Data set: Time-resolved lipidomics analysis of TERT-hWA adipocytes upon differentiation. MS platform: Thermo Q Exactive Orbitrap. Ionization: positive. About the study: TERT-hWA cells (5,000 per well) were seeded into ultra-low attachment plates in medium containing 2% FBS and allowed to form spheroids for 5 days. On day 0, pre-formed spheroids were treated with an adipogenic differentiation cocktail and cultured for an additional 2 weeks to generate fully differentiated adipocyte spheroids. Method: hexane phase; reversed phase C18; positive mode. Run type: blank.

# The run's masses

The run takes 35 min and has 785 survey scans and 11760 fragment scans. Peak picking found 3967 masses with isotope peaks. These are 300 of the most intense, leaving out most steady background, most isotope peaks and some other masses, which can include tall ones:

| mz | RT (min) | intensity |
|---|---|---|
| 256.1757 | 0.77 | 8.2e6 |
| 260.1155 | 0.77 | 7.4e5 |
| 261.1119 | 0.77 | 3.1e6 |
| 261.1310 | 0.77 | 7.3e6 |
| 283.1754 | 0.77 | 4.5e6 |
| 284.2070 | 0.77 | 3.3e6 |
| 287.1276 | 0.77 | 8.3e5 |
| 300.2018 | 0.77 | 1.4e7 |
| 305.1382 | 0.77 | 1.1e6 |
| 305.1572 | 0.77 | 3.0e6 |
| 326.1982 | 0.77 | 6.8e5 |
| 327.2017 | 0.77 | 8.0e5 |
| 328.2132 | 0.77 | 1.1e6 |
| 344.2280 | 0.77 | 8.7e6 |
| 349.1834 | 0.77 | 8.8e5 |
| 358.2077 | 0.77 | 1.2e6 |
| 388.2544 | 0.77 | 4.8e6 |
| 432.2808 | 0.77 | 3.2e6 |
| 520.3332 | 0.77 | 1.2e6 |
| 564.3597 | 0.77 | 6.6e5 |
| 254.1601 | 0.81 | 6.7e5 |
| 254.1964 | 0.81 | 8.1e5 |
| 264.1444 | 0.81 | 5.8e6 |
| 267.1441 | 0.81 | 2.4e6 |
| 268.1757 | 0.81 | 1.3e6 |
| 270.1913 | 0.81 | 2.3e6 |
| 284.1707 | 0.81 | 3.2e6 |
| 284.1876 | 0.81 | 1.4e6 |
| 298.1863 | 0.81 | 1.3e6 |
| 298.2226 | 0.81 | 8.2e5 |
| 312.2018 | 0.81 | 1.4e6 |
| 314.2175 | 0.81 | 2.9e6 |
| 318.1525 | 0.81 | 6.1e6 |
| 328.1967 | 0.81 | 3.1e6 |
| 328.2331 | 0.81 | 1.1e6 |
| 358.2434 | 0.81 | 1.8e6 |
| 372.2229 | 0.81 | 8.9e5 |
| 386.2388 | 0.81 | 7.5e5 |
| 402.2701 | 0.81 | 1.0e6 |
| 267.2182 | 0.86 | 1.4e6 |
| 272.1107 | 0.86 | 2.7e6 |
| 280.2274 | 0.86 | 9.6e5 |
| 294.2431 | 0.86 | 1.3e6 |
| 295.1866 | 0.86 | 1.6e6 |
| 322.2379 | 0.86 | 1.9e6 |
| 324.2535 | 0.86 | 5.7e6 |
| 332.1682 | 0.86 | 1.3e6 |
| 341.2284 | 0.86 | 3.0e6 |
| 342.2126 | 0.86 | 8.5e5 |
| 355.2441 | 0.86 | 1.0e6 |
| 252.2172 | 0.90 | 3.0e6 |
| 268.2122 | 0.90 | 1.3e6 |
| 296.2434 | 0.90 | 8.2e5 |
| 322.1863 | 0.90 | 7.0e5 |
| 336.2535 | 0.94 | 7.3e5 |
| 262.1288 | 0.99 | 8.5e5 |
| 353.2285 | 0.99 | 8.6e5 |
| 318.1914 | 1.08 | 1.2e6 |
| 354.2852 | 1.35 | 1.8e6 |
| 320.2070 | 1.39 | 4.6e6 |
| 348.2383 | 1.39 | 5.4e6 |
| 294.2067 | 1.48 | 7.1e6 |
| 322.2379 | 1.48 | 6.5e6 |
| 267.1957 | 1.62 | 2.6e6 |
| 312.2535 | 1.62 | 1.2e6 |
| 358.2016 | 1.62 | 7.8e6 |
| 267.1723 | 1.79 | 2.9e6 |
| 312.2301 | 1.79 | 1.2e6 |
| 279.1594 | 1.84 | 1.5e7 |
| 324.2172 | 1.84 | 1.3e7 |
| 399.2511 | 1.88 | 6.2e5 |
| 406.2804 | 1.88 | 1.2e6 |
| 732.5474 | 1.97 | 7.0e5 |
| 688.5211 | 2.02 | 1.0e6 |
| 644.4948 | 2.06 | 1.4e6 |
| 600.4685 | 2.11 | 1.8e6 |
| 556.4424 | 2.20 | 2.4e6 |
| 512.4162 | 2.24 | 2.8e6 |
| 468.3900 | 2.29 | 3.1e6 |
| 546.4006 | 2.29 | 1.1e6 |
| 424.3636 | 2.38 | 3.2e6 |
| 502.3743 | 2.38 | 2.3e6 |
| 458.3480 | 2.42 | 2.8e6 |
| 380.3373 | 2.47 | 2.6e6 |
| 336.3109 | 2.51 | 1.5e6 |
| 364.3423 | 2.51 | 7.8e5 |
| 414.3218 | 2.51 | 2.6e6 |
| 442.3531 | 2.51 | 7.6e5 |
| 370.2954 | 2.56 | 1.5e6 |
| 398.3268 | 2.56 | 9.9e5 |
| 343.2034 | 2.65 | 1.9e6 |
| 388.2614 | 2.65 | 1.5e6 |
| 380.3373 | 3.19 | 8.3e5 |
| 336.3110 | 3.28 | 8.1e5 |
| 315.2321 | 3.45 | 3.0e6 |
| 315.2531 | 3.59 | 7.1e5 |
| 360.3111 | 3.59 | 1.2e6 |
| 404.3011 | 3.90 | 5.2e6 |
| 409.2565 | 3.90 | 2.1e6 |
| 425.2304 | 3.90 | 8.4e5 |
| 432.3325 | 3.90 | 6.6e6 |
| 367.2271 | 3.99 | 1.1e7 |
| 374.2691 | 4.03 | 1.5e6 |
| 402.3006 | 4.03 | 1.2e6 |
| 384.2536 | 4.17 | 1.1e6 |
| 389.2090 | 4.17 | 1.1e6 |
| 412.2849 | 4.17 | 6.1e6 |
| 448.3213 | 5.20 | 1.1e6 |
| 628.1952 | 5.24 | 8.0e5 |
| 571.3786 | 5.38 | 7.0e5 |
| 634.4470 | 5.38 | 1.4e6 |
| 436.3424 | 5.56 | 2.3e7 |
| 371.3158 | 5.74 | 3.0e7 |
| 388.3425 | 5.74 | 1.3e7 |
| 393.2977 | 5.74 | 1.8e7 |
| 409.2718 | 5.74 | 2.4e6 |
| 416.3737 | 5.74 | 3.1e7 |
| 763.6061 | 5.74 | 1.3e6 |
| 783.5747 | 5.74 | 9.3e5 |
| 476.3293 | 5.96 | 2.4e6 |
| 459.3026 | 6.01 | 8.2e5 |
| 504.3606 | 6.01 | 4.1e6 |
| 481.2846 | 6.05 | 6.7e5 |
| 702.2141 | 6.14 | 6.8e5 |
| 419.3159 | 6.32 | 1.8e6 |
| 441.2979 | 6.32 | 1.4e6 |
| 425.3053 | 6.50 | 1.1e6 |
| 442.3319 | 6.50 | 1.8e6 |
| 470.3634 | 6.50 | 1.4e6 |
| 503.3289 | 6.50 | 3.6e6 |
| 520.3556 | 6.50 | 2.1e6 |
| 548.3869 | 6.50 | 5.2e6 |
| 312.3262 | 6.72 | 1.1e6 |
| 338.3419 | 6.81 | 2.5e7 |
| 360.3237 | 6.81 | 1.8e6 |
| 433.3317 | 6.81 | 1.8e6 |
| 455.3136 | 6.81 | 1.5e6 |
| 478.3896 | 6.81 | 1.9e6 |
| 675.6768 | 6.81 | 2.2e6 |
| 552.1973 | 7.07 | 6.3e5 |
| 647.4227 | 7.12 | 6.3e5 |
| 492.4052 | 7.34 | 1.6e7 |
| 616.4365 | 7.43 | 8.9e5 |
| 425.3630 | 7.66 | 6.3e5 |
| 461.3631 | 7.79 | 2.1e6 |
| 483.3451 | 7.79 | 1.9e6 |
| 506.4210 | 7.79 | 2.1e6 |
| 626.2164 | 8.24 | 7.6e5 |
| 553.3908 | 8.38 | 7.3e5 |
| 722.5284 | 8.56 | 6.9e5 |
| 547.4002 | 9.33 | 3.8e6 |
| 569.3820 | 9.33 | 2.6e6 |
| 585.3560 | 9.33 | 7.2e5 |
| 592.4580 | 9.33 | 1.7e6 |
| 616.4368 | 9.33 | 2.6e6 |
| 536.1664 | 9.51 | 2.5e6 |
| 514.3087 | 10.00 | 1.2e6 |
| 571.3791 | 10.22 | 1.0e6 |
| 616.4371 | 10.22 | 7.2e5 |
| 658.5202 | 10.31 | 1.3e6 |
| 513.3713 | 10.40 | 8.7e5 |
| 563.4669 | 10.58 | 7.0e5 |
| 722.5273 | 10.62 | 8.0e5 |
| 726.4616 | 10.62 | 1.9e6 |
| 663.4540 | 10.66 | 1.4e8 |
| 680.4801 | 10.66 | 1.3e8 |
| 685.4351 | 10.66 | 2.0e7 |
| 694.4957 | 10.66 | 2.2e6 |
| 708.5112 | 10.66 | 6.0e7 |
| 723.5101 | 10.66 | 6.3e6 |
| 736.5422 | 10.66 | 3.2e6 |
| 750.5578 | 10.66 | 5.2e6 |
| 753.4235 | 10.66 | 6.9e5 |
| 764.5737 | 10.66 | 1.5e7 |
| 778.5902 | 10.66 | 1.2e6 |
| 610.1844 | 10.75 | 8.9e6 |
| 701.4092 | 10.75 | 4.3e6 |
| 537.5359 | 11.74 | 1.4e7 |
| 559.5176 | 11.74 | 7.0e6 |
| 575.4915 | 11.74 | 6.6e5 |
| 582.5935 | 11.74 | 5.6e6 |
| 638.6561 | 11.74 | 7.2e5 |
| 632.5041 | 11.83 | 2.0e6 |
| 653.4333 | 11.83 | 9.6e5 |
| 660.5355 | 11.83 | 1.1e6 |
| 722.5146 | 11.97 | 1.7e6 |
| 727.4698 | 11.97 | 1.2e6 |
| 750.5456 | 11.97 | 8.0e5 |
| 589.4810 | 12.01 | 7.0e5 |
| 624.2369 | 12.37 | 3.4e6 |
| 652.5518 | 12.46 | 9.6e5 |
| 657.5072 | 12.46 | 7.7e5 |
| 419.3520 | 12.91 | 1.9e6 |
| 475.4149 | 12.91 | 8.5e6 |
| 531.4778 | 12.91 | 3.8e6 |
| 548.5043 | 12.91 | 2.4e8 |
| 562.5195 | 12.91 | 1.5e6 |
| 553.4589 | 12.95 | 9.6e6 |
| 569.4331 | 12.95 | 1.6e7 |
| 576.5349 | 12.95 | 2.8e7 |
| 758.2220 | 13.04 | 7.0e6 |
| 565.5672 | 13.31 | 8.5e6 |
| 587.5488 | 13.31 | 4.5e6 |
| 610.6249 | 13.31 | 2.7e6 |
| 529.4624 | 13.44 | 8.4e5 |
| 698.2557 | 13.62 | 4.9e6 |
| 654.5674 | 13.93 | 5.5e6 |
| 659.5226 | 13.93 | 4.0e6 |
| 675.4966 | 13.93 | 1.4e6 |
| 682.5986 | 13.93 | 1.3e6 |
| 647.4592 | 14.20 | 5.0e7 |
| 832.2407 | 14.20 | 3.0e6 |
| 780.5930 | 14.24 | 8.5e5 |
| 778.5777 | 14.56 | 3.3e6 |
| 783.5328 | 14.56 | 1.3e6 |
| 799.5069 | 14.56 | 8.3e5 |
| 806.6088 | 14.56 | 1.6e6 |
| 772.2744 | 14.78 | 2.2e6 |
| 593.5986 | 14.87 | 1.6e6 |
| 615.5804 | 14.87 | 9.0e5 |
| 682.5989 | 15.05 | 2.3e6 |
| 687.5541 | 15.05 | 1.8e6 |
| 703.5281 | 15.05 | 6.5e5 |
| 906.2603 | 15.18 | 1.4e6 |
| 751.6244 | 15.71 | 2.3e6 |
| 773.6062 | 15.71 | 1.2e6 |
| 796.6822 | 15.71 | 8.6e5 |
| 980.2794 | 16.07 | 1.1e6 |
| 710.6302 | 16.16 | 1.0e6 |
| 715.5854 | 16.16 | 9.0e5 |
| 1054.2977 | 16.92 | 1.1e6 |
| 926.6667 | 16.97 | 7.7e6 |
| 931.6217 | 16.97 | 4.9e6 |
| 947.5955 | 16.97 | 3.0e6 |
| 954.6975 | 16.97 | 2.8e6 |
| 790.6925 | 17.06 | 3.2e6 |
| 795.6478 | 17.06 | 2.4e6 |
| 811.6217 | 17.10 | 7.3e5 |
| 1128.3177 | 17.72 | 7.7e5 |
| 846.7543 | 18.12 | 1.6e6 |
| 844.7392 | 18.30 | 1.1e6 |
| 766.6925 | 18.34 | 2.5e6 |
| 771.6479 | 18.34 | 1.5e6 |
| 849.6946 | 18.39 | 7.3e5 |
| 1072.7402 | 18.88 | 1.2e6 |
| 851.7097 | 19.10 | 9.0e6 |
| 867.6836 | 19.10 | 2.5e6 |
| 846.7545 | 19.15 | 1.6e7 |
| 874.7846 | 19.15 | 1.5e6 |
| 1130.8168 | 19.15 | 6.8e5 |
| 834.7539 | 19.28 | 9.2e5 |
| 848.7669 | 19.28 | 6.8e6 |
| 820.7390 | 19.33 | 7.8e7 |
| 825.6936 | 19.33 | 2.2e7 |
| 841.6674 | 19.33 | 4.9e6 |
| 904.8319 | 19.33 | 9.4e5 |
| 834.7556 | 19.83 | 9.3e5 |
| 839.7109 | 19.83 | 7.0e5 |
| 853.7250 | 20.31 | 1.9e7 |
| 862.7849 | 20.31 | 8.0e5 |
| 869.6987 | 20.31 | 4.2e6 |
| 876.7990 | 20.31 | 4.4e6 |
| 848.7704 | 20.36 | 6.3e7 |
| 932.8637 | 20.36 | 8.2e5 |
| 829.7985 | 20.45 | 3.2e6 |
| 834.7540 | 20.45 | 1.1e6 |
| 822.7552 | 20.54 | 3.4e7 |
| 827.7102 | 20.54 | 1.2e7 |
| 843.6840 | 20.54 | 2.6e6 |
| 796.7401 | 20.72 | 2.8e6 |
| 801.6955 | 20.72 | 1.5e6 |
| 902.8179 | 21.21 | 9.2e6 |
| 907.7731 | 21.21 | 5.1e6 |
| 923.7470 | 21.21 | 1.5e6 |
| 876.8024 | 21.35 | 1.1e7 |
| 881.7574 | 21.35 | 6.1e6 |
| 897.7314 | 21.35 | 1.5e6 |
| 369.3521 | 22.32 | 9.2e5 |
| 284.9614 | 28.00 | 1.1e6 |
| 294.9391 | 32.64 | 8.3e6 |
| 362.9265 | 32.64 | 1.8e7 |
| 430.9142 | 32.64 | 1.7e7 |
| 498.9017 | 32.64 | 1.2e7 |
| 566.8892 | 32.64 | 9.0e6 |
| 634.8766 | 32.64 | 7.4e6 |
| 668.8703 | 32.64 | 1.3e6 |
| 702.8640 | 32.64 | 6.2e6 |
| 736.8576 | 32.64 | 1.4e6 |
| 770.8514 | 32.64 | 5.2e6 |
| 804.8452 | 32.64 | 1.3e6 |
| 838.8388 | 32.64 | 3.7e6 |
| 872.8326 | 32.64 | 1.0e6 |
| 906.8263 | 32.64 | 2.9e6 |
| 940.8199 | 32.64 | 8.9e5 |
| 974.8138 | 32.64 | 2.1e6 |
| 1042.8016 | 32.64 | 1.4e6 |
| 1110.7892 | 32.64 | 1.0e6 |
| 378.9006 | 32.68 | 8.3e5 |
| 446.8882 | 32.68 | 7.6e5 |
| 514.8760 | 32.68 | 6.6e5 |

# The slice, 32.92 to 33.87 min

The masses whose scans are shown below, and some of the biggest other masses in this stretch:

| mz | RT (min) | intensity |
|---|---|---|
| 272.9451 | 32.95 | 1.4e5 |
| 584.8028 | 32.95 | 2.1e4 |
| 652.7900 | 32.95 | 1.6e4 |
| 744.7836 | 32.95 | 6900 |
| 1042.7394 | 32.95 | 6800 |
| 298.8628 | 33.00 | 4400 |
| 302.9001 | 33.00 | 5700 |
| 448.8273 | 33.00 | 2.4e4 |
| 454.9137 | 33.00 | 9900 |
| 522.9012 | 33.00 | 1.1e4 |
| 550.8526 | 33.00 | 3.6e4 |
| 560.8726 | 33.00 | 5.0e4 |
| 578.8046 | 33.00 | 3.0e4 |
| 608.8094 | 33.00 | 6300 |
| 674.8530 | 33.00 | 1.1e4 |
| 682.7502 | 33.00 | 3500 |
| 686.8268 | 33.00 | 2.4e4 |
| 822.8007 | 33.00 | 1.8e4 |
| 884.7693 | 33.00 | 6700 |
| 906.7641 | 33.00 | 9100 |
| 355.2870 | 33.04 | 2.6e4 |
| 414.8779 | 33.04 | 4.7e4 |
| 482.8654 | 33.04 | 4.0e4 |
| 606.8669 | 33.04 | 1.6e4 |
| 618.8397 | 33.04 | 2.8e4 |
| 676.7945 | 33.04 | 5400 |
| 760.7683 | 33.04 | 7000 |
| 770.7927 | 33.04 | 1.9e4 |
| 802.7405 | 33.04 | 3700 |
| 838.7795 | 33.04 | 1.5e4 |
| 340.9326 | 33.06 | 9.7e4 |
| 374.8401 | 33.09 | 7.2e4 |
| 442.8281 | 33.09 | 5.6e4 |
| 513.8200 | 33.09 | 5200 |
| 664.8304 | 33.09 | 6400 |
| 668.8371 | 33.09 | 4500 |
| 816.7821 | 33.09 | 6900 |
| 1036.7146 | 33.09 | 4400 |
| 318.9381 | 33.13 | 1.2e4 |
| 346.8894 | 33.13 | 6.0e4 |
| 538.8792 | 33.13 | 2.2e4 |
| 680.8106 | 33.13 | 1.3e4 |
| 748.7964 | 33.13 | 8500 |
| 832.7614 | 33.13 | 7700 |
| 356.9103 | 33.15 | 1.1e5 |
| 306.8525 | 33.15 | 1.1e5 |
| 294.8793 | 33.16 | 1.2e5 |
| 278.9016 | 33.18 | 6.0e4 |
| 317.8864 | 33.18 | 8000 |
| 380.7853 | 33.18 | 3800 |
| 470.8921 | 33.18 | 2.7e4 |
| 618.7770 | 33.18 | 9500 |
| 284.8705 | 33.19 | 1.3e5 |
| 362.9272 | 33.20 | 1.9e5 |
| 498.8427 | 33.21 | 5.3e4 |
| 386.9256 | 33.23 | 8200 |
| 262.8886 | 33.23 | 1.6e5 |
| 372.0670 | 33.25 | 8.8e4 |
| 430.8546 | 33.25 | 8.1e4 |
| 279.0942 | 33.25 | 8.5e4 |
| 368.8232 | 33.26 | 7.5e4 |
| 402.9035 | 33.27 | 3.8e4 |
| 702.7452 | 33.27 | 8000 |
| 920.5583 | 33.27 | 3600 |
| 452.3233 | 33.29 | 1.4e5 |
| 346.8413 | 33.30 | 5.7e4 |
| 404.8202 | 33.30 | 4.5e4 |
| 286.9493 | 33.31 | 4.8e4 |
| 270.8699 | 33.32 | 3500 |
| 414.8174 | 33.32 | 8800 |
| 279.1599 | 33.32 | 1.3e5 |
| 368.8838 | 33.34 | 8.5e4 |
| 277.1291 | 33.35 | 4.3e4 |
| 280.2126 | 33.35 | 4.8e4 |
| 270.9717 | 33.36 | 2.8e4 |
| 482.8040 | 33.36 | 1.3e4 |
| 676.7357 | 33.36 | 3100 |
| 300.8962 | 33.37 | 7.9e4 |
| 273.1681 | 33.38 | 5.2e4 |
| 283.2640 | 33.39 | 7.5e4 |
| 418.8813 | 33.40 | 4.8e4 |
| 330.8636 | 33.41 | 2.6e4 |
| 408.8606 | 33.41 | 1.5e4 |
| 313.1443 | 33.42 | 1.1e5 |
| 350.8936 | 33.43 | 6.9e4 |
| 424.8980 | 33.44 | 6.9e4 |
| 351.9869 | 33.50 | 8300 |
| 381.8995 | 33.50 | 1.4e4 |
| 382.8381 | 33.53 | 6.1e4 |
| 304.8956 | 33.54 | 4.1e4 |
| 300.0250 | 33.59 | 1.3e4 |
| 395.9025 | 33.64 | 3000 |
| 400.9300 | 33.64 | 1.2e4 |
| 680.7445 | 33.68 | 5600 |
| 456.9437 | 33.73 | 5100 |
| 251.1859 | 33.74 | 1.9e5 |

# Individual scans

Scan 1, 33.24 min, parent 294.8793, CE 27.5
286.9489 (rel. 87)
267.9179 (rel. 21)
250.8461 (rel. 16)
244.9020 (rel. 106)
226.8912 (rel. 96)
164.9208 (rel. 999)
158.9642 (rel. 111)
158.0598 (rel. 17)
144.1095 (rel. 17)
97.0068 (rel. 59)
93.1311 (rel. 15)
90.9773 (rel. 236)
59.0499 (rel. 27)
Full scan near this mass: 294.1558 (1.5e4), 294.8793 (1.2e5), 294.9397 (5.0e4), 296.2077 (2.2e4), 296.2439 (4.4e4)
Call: Reads as inorganic or metal-containing ion.

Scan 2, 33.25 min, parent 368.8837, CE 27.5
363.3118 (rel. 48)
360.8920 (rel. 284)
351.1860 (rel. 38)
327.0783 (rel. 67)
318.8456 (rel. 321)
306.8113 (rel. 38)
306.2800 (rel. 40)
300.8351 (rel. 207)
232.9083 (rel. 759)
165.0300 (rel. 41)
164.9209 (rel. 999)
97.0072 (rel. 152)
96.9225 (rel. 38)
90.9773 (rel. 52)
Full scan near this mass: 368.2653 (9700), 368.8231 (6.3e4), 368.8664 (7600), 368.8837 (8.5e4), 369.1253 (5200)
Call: Reads as inorganic or metal-containing ion. The spectrum may be mixed.

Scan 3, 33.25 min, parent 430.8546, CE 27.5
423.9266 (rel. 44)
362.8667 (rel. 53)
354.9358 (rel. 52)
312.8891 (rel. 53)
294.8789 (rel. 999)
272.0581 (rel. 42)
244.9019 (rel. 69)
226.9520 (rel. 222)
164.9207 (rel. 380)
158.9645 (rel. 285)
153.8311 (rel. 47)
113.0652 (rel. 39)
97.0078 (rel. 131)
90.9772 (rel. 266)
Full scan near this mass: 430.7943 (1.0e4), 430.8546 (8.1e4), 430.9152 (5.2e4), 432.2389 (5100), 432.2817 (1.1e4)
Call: Reads as inorganic or metal-containing ion.

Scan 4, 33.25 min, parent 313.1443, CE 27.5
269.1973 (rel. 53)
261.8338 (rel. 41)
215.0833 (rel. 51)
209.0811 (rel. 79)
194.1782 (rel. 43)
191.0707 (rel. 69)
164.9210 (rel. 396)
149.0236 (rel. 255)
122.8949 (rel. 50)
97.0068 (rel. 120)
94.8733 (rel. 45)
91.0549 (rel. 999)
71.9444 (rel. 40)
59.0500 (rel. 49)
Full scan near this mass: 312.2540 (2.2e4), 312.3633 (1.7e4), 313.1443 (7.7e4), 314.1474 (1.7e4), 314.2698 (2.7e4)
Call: [M+H]+ of C19H20O4; probably Benzyl butyl phthalate, CCCCOC(=O)c1ccccc1C(=O)OCc1ccccc1 or a near isomer. Class: Benzene and substituted derivatives. This scan alone may not settle the call.
Fragment ions: m/z 209.0811 C11H13O4+ | m/z 191.0707 C11H11O3+ | m/z 149.0236 C8H5O3+ | m/z 91.0549 C7H7+ | m/z 59.0500 C3H7O+

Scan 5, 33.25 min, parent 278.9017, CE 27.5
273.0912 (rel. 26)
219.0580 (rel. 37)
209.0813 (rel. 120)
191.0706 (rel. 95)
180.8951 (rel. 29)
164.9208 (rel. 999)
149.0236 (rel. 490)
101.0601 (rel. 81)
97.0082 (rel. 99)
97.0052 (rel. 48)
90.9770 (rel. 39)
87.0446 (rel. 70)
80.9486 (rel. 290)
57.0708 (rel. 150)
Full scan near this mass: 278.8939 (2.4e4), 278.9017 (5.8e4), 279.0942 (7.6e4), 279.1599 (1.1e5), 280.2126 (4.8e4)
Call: No formula scored well. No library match. The spectrum may be mixed.

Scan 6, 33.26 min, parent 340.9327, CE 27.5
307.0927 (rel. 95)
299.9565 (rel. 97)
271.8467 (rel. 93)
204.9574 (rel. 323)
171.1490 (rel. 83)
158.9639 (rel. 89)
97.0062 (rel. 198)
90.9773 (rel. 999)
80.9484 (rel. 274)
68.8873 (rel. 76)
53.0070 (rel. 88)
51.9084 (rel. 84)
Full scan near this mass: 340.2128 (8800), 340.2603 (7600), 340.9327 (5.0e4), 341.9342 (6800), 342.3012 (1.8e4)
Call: Reads as inorganic or metal-containing ion.

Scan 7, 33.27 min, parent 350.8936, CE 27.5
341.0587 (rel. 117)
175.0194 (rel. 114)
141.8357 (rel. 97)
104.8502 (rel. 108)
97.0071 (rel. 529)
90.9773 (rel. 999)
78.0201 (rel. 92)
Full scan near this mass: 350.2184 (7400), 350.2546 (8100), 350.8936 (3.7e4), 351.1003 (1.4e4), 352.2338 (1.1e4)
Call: Reads as inorganic or metal-containing ion. This scan alone may not settle the call.

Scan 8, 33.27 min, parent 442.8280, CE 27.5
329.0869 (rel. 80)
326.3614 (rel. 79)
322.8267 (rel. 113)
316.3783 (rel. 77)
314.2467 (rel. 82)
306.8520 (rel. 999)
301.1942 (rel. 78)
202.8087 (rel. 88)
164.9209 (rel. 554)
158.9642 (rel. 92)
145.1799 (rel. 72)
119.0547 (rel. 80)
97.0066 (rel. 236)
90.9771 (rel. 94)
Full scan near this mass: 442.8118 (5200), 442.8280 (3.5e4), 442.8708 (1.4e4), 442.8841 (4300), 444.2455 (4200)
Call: Reads as inorganic or metal-containing ion.

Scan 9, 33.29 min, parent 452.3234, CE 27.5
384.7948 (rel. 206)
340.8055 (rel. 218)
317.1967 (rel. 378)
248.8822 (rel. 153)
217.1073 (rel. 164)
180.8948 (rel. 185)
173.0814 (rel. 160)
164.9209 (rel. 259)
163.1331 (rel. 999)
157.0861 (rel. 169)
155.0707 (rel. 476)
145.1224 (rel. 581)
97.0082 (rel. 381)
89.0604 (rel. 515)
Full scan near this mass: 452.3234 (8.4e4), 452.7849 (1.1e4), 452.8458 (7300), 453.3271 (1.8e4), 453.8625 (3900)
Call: Tentatively Bis[2-(2-butoxyethoxy)ethyl] hexandioate, CCCCOCCOCCOC(=O)CCCCC(=O)OCCOCCOCCCC (C22H42O8, [M+NH4]+). This scan alone may not settle the call.
Candidates for C22H42O8 [M+NH4]+, with the chance of each: Bis[2-(2-butoxyethoxy)ethyl] hexandioate, CCCCOCCOCCOC(=O)CCCCC(=O)OCCOCCOCCCC 66% | something else 34%
Fragment ions: m/z 217.1073 C10H17O5+ | m/z 173.0814 C8H13O4+ | m/z 163.1331 C8H19O3+ | m/z 157.0861 C8H13O3+ | m/z 155.0707 C8H11O3+ | m/z 145.1224 C8H17O2+ | m/z 89.0604 C4H9O2+

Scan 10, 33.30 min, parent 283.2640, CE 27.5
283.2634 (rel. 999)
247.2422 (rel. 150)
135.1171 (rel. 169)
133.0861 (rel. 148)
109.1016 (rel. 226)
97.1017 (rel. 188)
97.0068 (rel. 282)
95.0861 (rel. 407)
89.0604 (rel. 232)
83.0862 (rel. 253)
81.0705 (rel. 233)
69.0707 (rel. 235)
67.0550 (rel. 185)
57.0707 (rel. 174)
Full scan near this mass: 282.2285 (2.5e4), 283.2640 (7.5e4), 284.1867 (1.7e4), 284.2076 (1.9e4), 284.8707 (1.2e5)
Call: Likely formula C18H34O2 ([M+H]+, ion C18H35O2+).
Fragment ions: m/z 283.2634 C18H35O2+ precursor | m/z 247.2422 C18H31+ loss of 2 H2O | m/z 135.1171 C10H15+ | m/z 109.1016 C8H13+ | m/z 97.1017 C7H13+ | m/z 95.0861 C7H11+ | m/z 83.0862 C6H11+ | m/z 81.0705 C6H9+ | m/z 69.0707 C5H9+ | m/z 67.0550 C5H7+ | m/z 57.0707 C4H9+

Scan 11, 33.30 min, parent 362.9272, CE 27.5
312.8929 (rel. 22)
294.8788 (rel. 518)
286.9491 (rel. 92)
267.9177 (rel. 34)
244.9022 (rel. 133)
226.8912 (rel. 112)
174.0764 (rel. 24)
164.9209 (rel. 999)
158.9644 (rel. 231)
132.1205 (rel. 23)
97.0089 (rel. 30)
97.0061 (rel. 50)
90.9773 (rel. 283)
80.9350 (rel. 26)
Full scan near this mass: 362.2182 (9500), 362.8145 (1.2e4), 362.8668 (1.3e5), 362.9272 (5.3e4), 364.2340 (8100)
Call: Reads as salt cluster ion. The spectrum may be mixed.

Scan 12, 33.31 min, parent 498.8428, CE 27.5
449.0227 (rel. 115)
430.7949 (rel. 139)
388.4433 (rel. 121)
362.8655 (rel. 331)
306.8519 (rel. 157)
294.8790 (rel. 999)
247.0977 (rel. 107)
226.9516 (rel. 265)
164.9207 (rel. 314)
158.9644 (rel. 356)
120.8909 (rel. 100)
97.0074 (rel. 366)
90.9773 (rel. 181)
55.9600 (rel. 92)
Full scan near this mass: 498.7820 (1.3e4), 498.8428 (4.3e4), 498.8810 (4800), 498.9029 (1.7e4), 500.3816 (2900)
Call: Reads as inorganic or metal-containing ion.

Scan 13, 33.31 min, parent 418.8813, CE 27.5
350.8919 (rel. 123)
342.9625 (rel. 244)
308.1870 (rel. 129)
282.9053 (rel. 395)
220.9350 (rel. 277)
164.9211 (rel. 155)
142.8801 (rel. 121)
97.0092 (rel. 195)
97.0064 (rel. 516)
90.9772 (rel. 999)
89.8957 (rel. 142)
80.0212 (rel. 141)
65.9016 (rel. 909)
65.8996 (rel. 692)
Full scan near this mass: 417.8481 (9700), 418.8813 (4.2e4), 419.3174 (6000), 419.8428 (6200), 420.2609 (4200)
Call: Reads as inorganic or metal-containing ion.

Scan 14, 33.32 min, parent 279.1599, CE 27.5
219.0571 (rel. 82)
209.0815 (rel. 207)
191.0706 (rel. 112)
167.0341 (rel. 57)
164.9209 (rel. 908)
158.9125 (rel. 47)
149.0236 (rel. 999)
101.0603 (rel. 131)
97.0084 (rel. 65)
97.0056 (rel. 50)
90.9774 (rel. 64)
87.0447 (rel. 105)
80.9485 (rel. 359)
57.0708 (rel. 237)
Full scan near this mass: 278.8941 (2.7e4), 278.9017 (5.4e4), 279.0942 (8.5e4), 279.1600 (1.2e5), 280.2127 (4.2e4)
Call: Ion formula probably C16H23O4+. Class: Benzene and substituted derivatives. This scan alone may not settle the call. The spectrum may be mixed.
Candidates for C16H22O4 [M+H]+, with the chance of each: Diisobutyl phthalate, CC(C)COC(=O)c1ccccc1C(=O)OCC(C)C 7% | O=C1CCC2(CC1)OOC1(O2)C2CC3CC(C2)CC1C3 3% | something else 90%
Fragment ions: m/z 209.0815 C11H13O4+ loss of C5H10 | m/z 191.0706 C11H11O3+ loss of C5H12O | m/z 167.0341 C8H7O4+ | m/z 149.0236 C8H5O3+ | m/z 101.0603 C5H9O2+ | m/z 87.0447 C4H7O2+ | m/z 57.0708 C4H9+

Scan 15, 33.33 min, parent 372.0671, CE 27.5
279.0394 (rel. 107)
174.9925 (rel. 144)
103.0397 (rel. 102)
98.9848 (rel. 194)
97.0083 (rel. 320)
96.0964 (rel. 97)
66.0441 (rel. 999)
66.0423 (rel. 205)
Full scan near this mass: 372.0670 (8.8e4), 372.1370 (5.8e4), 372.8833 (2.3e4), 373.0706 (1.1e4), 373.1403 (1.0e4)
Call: Reads as inorganic or metal-containing ion. This scan alone may not settle the call.

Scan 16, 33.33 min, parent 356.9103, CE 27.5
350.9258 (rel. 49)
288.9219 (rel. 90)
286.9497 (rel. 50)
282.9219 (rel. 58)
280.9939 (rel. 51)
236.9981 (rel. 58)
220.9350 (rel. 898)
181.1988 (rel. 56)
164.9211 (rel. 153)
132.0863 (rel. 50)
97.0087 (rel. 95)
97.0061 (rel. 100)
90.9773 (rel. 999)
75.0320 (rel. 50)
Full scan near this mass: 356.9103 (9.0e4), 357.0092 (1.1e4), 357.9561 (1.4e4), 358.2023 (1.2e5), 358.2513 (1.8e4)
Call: Reads as inorganic or metal-containing ion. This scan alone may not settle the call.

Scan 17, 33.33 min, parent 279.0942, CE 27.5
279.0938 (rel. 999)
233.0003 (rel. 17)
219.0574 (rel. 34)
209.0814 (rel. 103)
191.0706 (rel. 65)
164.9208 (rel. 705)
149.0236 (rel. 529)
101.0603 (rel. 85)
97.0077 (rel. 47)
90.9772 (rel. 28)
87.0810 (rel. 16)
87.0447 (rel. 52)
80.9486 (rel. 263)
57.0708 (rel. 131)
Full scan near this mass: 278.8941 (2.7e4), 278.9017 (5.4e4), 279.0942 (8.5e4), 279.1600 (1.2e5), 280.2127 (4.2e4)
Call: Ion formula probably C18H16OP+. Much of the strong signal is not assigned to this ion. The spectrum may be mixed.

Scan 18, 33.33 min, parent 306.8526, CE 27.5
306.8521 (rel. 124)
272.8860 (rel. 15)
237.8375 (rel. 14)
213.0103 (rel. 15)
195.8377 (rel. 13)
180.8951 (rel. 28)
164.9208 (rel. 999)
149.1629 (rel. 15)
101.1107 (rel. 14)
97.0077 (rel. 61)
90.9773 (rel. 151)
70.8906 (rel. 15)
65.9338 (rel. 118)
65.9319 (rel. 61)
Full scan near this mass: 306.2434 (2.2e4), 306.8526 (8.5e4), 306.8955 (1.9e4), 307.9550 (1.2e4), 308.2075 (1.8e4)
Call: Reads as inorganic or metal-containing ion.

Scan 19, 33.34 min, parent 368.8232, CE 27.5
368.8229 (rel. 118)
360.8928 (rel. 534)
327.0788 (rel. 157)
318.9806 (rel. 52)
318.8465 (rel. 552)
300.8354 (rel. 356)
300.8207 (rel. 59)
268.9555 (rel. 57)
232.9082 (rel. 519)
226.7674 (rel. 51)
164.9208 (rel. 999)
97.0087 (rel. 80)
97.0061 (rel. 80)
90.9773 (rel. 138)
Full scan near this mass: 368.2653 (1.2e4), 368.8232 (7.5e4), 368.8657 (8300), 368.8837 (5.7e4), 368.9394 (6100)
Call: Reads as inorganic or metal-containing ion. The spectrum may be mixed.

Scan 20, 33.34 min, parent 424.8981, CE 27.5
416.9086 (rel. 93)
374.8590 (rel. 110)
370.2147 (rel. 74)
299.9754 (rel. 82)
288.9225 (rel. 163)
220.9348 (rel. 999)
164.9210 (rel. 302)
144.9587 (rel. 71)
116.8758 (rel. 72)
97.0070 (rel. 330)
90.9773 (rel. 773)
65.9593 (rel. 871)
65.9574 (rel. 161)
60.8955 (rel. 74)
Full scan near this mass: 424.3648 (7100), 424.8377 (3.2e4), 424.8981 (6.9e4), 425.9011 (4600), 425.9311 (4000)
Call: Reads as inorganic or metal-containing ion.

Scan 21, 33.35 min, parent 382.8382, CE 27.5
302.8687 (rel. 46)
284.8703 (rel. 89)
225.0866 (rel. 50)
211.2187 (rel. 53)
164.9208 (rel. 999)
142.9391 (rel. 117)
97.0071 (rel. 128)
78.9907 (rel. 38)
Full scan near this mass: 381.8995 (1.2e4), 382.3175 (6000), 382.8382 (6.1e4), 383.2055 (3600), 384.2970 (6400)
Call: Reads as inorganic or metal-containing ion.

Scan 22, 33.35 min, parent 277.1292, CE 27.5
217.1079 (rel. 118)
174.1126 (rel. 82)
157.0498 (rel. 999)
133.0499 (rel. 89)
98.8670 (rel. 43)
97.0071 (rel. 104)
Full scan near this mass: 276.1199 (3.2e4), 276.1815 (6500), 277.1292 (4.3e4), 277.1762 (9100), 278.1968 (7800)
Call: [M+H]+ of C12H20O7, probably Triethyl citrate, CCOC(=O)CC(O)(CC(=O)OCC)C(=O)OCC. Class: Carboxylic acids and derivatives.
Candidates for C12H20O7 [M+H]+, with the chance of each: Triethyl citrate, CCOC(=O)CC(O)(CC(=O)OCC)C(=O)OCC 84% | something else 16%
Fragment ions: m/z 217.1079 C10H17O5+ loss of C2H4O2 | m/z 157.0498 C7H9O4+ | m/z 133.0499 C5H9O4+

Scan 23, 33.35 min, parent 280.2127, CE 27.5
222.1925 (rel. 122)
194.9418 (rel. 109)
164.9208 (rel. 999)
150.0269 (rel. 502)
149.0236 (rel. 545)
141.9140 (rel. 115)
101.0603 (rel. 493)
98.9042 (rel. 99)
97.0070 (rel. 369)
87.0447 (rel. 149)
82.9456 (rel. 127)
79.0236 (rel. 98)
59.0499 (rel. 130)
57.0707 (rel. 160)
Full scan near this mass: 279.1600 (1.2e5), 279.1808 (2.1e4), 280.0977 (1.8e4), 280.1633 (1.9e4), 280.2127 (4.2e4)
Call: Ion formula probably C13H30NO5+. The spectrum may be mixed.

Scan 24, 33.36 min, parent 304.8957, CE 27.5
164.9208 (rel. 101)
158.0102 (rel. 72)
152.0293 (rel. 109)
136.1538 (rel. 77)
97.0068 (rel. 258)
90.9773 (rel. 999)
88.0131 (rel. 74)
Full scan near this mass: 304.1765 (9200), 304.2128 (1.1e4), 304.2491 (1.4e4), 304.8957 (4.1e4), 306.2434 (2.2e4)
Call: Reads as inorganic or metal-containing ion. This scan alone may not settle the call.

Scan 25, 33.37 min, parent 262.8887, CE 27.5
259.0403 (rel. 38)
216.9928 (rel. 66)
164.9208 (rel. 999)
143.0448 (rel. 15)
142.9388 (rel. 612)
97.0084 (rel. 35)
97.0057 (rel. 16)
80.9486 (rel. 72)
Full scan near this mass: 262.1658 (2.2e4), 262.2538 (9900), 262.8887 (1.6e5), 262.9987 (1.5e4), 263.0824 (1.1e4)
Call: Reads as inorganic or metal-containing ion.

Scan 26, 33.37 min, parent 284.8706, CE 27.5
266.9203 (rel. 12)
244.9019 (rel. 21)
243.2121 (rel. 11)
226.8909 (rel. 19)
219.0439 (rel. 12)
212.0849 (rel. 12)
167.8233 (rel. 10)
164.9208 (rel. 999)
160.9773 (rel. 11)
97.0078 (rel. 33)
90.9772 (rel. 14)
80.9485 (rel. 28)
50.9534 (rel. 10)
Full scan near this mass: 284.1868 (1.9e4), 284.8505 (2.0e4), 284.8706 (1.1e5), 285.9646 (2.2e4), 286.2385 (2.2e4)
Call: Reads as inorganic or metal-containing ion.

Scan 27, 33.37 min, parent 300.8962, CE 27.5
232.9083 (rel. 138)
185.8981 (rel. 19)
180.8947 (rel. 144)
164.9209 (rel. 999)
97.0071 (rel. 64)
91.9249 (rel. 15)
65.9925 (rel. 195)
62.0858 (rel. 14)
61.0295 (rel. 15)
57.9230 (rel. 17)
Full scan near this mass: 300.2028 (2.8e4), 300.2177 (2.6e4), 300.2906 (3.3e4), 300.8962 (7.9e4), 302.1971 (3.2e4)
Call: Reads as inorganic or metal-containing ion.

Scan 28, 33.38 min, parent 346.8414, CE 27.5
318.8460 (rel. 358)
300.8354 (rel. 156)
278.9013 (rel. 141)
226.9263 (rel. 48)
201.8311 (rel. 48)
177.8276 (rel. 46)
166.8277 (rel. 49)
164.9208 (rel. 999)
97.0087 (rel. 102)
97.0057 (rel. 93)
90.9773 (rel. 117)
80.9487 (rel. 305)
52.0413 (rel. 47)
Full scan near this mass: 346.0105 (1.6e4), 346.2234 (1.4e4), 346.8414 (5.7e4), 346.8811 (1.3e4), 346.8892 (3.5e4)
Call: Reads as inorganic or metal-containing ion.

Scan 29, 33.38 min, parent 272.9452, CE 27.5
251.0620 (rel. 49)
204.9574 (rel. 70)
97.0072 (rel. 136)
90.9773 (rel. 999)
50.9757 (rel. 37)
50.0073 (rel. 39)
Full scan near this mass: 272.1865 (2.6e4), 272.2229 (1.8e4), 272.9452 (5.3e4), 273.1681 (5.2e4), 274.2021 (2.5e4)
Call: Reads as inorganic or metal-containing ion. This scan alone may not settle the call. The spectrum may be mixed.

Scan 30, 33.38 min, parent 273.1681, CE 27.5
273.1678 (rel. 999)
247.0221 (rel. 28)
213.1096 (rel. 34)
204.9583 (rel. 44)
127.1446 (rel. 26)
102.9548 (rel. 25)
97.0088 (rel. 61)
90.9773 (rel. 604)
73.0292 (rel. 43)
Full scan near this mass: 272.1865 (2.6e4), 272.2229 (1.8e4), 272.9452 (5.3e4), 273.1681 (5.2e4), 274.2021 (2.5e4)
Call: Reads as inorganic or metal-containing ion. The spectrum may be mixed.

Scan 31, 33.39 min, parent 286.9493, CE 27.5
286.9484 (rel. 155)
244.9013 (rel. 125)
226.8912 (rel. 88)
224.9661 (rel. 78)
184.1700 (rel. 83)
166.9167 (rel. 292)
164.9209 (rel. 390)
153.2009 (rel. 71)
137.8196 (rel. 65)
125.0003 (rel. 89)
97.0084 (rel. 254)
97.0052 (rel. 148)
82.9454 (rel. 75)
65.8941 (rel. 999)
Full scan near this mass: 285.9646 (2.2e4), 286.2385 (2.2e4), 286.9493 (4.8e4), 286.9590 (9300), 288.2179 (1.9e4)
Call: Reads as inorganic or metal-containing ion. The spectrum may be mixed.

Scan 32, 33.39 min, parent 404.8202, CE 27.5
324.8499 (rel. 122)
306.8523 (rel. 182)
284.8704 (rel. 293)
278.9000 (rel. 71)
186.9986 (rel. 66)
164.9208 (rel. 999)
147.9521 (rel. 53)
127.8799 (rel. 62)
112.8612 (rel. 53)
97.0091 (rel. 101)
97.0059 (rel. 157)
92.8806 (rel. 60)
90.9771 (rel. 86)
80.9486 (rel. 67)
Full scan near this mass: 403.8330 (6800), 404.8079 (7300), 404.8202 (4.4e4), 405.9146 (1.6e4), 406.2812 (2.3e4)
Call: Reads as inorganic or metal-containing ion.

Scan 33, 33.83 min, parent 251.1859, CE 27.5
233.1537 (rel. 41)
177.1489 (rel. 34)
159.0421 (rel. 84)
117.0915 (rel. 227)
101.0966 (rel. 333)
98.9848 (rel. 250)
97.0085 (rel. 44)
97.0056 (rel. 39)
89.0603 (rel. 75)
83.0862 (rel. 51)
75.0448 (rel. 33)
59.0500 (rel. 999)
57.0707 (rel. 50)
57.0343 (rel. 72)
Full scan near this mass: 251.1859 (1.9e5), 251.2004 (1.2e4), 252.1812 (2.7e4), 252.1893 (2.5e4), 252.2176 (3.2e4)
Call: Likely formula C12H26O5 ([M+H]+, ion C12H27O5+). Class: Organooxygen compounds.
Candidates for C12H26O5 [M+H]+, with the chance of each: Tetrapropylene glycol, CC(O)COC(C)COC(C)COC(C)CO 31% | 1-[2-[2-(2-hydroxypropoxy)propoxy]propoxy]propan-2-ol, CC(O)COCC(C)OCC(C)OCC(C)O 6% | 3-[3-[3-(3-hydroxypropoxy)propoxy]propoxy]propan-1-ol, OCCCOCCCOCCCOCCCO 5% | CC(O)COC(C)COCC(C)OCC(C)O 3% | something else 55%
Fragment ions: m/z 117.0915 C6H13O2+ | m/z 101.0966 C6H13O+ | m/z 89.0603 C4H9O2+ | m/z 83.0862 C6H11+ | m/z 59.0500 C3H7O+ | m/z 57.0707 C4H9+ | m/z 57.0343 C3H5O+

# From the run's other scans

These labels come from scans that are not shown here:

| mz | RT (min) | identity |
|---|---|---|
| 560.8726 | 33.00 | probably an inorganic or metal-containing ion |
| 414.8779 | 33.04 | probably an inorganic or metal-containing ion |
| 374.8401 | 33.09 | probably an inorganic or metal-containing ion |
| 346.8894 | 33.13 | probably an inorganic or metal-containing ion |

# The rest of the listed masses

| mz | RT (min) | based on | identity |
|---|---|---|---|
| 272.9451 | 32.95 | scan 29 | probably an inorganic or metal-containing ion |
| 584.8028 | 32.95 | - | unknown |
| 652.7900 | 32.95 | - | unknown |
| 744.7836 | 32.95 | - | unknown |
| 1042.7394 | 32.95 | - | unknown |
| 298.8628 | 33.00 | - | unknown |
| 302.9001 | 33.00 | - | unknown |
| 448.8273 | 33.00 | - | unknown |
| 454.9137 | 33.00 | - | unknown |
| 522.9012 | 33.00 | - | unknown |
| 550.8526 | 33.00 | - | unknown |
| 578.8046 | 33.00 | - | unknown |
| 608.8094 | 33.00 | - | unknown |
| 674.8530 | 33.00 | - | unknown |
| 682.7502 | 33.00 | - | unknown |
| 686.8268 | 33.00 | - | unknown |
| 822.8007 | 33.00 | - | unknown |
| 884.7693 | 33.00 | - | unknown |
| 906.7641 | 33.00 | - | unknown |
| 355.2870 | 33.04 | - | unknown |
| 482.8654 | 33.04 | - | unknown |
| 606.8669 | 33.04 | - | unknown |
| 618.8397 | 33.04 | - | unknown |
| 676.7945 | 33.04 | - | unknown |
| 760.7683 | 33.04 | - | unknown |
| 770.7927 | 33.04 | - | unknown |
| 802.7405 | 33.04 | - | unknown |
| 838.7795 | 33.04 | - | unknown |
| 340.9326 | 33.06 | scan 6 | probably an inorganic or metal-containing ion |
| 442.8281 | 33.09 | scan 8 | probably an inorganic or metal-containing ion |
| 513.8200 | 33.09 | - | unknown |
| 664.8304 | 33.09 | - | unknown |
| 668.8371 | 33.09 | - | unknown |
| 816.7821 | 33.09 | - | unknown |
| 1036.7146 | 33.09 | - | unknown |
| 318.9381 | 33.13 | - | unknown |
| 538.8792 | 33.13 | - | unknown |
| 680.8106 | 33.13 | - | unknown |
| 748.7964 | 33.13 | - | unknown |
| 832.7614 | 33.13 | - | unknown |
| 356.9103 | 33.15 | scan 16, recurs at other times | probably an inorganic or metal-containing ion (perhaps background, or a peak's tail) |
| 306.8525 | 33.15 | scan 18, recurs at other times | probably an inorganic or metal-containing ion (perhaps background, or a peak's tail) |
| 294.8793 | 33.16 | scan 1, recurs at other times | probably an inorganic or metal-containing ion (perhaps background, or a peak's tail) |
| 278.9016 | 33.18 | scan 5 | unknown |
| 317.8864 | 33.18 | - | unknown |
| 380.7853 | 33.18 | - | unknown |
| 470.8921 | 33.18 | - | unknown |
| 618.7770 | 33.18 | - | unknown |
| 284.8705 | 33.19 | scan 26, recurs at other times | probably an inorganic or metal-containing ion (perhaps background, or a peak's tail) |
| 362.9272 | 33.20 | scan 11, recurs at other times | probably a salt cluster ion (perhaps background, or a peak's tail) |
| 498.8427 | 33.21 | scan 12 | probably an inorganic or metal-containing ion |
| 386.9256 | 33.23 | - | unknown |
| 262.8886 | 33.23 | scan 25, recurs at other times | probably an inorganic or metal-containing ion (perhaps background, or a peak's tail) |
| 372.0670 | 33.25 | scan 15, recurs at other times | probably an inorganic or metal-containing ion (perhaps background, or a peak's tail) |
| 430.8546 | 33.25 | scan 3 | probably an inorganic or metal-containing ion |
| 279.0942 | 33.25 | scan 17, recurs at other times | tentatively C18H16OP+ (the spectrum may be mixed) (perhaps background, or a peak's tail) |
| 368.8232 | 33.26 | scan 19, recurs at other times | probably an inorganic or metal-containing ion (perhaps background, or a peak's tail) |
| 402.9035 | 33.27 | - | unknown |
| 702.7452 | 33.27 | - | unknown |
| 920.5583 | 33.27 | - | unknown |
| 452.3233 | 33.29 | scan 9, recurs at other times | tentatively Bis[2-(2-butoxyethoxy)ethyl] hexandioate, C22H42O8 [M+NH4]+, usually a lab contaminant (perhaps background, or a peak's tail) |
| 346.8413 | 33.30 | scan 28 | probably an inorganic or metal-containing ion |
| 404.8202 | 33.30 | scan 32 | probably an inorganic or metal-containing ion |
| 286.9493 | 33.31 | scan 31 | probably an inorganic or metal-containing ion |
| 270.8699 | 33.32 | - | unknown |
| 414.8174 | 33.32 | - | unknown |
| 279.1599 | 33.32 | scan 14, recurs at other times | tentatively C16H23O4+ (the spectrum may be mixed) (perhaps background, or a peak's tail) |
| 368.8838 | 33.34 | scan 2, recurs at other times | probably an inorganic or metal-containing ion (perhaps background, or a peak's tail) |
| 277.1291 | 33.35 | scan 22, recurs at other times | likely Triethyl citrate, C12H20O7 [M+H]+, usually a lab contaminant (perhaps background, or a peak's tail) |
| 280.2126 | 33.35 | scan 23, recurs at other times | tentatively C13H30NO5+ (the spectrum may be mixed) (perhaps background, or a peak's tail) |
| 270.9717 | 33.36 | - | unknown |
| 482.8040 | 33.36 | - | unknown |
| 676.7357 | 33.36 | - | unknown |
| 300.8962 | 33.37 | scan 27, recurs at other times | probably an inorganic or metal-containing ion (perhaps background, or a peak's tail) |
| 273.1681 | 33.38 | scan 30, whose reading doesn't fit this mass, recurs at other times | unknown (perhaps background, or a peak's tail) |
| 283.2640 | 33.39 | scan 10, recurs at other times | probably C18H34O2 [M+H]+ (perhaps background, or a peak's tail) |
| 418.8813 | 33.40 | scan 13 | probably an inorganic or metal-containing ion |
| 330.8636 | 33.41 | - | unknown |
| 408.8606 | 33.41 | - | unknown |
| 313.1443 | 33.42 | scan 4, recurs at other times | likely Benzyl butyl phthalate or an isomer, C19H20O4 [M+H]+, usually a lab contaminant (perhaps background, or a peak's tail) |
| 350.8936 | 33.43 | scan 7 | probably an inorganic or metal-containing ion |
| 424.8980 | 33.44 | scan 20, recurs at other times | probably an inorganic or metal-containing ion (perhaps background, or a peak's tail) |
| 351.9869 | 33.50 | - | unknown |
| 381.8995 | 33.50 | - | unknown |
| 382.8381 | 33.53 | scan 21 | probably an inorganic or metal-containing ion |
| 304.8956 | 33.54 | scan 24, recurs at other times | probably an inorganic or metal-containing ion (perhaps background, or a peak's tail) |
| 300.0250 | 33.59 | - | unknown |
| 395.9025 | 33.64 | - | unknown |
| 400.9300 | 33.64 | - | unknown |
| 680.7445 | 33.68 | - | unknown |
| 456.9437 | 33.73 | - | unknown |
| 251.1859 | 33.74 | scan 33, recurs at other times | probably C12H26O5 [M+H]+ (perhaps background, or a peak's tail) |